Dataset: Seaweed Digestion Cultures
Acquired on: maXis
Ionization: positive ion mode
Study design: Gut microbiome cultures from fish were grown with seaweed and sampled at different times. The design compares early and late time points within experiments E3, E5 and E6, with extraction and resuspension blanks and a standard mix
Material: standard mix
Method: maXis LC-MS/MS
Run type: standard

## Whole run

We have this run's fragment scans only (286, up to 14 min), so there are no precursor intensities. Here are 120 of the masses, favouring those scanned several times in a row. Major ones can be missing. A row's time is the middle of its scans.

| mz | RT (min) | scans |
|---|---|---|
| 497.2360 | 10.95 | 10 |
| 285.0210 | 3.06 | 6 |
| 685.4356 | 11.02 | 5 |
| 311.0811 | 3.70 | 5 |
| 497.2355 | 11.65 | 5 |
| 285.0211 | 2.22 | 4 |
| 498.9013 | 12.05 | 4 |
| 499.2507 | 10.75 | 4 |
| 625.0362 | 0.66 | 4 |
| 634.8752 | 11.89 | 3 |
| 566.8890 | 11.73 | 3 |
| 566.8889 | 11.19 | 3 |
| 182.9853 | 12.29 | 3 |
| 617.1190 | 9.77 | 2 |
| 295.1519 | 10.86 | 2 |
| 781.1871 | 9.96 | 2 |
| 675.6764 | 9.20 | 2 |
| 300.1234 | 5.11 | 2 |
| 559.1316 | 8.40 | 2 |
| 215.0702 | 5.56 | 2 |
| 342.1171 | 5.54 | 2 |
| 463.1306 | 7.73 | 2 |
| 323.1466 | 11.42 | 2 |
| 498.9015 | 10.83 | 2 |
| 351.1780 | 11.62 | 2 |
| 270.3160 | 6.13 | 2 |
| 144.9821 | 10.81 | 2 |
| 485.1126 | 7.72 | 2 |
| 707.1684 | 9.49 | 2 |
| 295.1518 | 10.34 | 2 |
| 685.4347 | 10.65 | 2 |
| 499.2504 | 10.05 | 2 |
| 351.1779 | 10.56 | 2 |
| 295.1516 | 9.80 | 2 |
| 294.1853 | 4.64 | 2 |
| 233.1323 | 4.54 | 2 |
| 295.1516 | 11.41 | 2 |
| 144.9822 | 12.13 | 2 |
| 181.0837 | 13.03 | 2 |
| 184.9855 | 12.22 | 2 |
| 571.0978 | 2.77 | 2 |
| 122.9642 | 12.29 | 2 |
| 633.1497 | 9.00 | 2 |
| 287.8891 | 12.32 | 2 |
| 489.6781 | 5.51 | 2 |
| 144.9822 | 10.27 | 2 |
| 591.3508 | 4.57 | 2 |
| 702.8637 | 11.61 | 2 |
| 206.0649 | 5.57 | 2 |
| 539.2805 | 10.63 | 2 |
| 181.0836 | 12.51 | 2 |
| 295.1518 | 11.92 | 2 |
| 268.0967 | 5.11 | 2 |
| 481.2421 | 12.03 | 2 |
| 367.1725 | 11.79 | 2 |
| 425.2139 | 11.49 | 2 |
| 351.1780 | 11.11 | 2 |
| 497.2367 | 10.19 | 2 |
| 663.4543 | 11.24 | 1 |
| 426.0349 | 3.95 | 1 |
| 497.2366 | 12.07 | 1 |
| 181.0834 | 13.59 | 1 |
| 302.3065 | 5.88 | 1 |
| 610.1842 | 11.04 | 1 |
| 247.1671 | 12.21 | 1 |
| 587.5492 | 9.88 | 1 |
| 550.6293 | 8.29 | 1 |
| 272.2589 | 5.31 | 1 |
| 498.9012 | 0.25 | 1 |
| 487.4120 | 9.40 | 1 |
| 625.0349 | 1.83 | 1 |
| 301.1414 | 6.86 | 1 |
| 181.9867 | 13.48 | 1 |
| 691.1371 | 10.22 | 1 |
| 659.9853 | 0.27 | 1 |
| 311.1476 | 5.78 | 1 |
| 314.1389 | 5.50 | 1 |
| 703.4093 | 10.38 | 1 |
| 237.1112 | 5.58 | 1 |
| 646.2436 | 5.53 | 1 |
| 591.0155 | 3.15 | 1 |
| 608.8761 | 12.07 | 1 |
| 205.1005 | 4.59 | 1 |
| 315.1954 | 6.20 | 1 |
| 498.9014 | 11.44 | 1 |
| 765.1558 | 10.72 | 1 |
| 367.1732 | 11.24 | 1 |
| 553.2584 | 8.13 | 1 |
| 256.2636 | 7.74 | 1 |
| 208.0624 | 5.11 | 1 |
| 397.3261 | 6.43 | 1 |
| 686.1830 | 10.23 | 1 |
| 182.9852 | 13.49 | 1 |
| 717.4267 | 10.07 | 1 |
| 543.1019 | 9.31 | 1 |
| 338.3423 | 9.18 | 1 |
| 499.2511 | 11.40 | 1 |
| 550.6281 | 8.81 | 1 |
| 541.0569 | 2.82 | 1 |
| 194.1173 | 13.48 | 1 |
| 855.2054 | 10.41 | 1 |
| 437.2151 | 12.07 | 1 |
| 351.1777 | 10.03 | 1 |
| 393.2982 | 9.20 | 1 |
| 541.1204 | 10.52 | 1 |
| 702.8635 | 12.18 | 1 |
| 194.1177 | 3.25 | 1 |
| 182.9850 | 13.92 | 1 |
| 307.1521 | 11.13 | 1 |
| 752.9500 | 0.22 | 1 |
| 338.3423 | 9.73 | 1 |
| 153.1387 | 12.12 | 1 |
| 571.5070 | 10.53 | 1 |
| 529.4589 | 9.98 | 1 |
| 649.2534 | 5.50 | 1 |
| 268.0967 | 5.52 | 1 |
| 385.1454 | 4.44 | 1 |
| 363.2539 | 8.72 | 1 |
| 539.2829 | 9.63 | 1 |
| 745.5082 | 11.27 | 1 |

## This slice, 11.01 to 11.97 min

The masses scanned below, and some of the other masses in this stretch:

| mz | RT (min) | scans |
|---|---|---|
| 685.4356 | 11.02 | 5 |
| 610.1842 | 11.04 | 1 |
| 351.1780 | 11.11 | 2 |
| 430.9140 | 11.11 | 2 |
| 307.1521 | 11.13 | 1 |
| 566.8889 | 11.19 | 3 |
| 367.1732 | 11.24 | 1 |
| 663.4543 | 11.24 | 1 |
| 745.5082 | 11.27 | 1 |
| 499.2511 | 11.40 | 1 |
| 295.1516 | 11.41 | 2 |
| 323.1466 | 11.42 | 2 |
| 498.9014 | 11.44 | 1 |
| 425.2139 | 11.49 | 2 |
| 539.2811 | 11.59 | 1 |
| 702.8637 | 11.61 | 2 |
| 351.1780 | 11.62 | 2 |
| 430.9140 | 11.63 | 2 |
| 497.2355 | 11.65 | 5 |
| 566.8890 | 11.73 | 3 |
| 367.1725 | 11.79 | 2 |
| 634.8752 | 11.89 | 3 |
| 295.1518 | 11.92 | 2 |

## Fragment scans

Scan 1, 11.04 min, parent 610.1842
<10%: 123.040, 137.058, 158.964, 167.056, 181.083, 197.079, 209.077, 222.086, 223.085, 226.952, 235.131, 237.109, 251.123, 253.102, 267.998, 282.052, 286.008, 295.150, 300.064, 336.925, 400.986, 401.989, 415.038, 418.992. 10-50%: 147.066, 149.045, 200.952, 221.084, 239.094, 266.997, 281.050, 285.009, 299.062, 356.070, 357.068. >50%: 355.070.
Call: By mass alone: 149.045 C5H9O5+, 147.066 C6H11O4+.

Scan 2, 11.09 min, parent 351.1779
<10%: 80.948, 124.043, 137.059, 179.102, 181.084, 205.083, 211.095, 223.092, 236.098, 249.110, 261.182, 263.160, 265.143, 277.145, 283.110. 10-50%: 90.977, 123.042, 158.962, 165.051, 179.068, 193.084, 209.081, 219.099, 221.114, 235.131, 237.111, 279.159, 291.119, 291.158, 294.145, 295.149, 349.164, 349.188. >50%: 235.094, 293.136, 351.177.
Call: Likely formula C17H28O6 ([M+Na]+, ion C17H28NaO6+). (p = 0.82).
Fragment ions: 351.177 C17H28NaO6+ (precursor); 293.136 C14H22NaO5+ (C3H6O lost); 291.158 C15H24NaO4+ (C2H4O2 lost); 279.159 C16H23O4+; 261.182 C15H26NaO2+ (C2H2O4 lost); 249.110 C12H18NaO4+; 235.131 C12H20NaO3+; 235.094 C11H16NaO4+; 219.099 C11H16NaO3+; 211.095 C9H16NaO4+; 209.081 C11H13O4+; 193.084 C9H14NaO3+; 181.084 C8H14NaO3+; 179.068 C8H12NaO3+; 137.059 C8H9O2+

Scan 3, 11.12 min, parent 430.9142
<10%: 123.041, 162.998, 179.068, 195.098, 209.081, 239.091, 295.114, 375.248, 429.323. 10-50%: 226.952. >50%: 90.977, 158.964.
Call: Likely salt cluster ion. (p = 0.80)

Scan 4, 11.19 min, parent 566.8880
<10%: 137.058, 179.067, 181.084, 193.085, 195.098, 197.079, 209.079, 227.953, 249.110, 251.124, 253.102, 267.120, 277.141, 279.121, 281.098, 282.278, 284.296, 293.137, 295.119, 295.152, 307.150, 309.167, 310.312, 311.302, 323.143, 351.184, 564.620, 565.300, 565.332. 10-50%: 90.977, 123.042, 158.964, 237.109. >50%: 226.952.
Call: Likely salt cluster ion. This scan alone may not settle the call. (p = 0.69)

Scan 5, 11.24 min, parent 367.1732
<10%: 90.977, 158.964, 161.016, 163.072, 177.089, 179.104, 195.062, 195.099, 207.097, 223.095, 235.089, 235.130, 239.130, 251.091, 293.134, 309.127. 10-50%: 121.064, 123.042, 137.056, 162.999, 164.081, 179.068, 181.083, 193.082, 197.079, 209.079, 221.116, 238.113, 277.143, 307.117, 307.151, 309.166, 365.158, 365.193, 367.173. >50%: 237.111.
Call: Likely formula C17H28O7 ([M+Na]+, ion C17H28NaO7+). This scan alone may not settle the call. (p = 0.79).
Fragment ions: 367.173 C17H28NaO7+ (precursor); 307.117 C14H20NaO6+ (C3H8O lost); 235.130 C12H20NaO3+; 223.095 C10H16NaO4+; 221.116 C11H18NaO3+; 209.079 C9H14NaO4+; 197.079 C8H14NaO4+; 195.099 C9H16NaO3+; 195.062 C8H12NaO4+; 181.083 C8H14NaO3+; 179.104 C9H16NaO2+; 179.068 C8H12NaO3+; 177.089 C9H14NaO2+; 121.064 C6H10NaO+

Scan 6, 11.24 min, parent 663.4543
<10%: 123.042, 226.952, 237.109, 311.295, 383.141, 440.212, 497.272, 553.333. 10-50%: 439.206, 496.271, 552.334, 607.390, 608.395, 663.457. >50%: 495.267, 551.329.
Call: Likely Tris(2,4-di-tert-butylphenyl)phosphate, CC(C)(C)c1ccc(OP(=O)(Oc2ccc(C(C)(C)C)cc2C(C)(C)C)Oc2ccc(C(C)(C)C)cc2C(C)(C)C)c(C(C)(C)C)c1 (C42H63O4P, [M+H]+). (p = 0.82). Likely class: Organic phosphoric acids and derivatives.
Fragment ions: 663.457 C42H64O4P+ (precursor); 551.329 C34H48O4P+; 495.267 C30H40O4P+; 383.141 C22H24O4P+
Structure candidates for C42H63O4P [M+H]+, most likely first: Tris(2,4-di-tert-butylphenyl)phosphate, CC(C)(C)c1ccc(OP(=O)(Oc2ccc(C(C)(C)C)cc2C(C)(C)C)Oc2ccc(C(C)(C)C)cc2C(C)(C)C)c(C(C)(C)C)c1 0.82; other 0.18

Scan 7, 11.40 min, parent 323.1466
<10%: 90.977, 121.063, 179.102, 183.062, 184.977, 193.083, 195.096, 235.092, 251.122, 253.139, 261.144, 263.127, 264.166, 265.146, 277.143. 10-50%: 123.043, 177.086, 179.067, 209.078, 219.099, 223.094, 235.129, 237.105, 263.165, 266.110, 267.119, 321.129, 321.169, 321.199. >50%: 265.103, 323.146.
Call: Ion formula probably C15H24NaO6+. This spectrum alone may not be enough to confirm it.

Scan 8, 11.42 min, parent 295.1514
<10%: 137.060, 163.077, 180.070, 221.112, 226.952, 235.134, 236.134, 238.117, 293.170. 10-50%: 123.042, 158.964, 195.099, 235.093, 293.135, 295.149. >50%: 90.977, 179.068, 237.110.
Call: Ion formula probably C14H24NaO5+. This scan alone may not settle the call. (p = 0.77).
Fragment ions: 295.149 C14H24NaO5+ (precursor); 235.134 C14H19O3+; 195.099 C9H16NaO3+; 179.068 C8H12NaO3+; 137.060 C8H9O2+
Structure candidates for C14H24O5 [M+Na]+, most likely first: 1,2-bis[(4S)-2,2-dimethyl-1,3-dioxolan-4-yl]but-3-en-2-ol, C=CC(O)(CC1COC(C)(C)O1)C1COC(C)(C)O1 0.12; other 0.88

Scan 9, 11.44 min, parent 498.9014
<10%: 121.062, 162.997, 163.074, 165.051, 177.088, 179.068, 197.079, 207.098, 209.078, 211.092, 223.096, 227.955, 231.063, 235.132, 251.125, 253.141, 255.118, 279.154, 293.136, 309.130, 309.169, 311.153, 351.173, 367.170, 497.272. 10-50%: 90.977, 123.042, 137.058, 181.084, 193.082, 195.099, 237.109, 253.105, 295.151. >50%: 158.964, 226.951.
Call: Likely salt cluster ion. (p = 0.64)

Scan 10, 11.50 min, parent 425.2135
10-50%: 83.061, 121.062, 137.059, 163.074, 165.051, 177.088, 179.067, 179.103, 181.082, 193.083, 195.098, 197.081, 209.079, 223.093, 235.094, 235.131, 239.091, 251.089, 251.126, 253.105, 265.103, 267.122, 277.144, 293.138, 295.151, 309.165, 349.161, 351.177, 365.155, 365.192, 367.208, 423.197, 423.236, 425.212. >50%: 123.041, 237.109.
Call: Likely formula C20H34O8 ([M+Na]+, ion C20H34NaO8+).

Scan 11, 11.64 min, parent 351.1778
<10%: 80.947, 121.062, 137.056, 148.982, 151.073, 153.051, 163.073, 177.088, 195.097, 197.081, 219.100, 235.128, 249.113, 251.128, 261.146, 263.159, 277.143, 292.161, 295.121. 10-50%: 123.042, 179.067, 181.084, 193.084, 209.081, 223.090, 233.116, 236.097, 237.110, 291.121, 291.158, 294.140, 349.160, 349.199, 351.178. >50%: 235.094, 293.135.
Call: Likely formula C17H28O6 ([M+Na]+, ion C17H28NaO6+).

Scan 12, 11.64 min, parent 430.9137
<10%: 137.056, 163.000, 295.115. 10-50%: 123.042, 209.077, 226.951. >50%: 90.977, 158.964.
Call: Likely salt cluster ion. (p = 0.84)

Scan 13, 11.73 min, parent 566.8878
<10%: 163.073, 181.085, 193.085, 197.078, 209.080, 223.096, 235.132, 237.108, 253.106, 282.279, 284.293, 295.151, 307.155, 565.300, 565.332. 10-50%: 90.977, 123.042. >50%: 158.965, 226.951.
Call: Likely salt cluster ion. (p = 0.80)

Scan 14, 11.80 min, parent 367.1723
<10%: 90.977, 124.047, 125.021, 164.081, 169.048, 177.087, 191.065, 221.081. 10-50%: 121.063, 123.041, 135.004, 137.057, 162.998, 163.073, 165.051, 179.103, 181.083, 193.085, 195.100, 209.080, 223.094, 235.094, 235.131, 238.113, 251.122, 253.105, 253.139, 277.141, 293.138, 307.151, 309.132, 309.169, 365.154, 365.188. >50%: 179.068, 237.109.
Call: Ion formula probably C17H28NaO7+. This spectrum alone may not be enough to confirm it. (p = 0.62).
Fragment ions: 309.132 C14H22NaO6+ (C3H6O lost); 307.151 C15H24NaO5+ (C2H4O2 lost); 277.141 C14H22NaO4+ (C3H6O3 lost); 253.105 C11H18NaO5+; 235.131 C12H20NaO3+; 235.094 C11H16NaO4+; 223.094 C10H16NaO4+; 209.080 C11H13O4+; 195.100 C9H16NaO3+; 181.083 C8H14NaO3+; 179.068 C8H12NaO3+; 169.048 C6H10NaO4+; 163.073 C8H12NaO2+; 137.057 C6H10NaO2+; 125.021 C4H6NaO3+; 121.063 C6H10NaO+

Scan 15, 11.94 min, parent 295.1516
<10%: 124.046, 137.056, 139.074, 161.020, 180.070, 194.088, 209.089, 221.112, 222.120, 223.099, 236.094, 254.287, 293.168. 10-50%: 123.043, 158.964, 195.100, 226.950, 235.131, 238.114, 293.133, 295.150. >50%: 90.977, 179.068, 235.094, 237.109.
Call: Ion formula probably C14H24NaO5+.

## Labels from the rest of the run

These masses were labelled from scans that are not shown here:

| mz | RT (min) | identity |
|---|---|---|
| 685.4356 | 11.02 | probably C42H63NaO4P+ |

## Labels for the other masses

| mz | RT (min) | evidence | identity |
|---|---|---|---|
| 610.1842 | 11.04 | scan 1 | unknown |
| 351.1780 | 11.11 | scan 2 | probably C17H28O6 [M+Na]+ |
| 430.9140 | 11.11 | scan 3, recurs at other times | probably a salt cluster ion (perhaps background, or a peak's tail) |
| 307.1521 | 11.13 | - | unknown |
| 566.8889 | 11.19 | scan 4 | probably a salt cluster ion |
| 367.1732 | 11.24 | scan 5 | probably C17H28O7 [M+Na]+ |
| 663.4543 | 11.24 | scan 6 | likely Tris(2,4-di-tert-butylphenyl)phosphate, C42H63O4P [M+H]+, usually a lab contaminant |
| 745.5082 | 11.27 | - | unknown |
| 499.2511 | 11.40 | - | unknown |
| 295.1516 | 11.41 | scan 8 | tentatively C14H24NaO5+ |
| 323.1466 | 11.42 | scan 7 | tentatively C15H24NaO6+ |
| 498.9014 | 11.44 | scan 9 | probably a salt cluster ion |
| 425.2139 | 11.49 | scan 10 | probably C20H34O8 [M+Na]+ |
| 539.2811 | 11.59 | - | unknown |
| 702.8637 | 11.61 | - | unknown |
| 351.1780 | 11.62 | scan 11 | probably C17H28O6 [M+Na]+ |
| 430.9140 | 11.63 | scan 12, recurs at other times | probably a salt cluster ion (perhaps background, or a peak's tail) |
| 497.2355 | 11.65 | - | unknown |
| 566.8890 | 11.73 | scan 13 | probably a salt cluster ion |
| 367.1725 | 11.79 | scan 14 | tentatively C17H28NaO7+ |
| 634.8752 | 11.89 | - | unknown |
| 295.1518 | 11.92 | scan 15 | tentatively C14H24NaO5+ |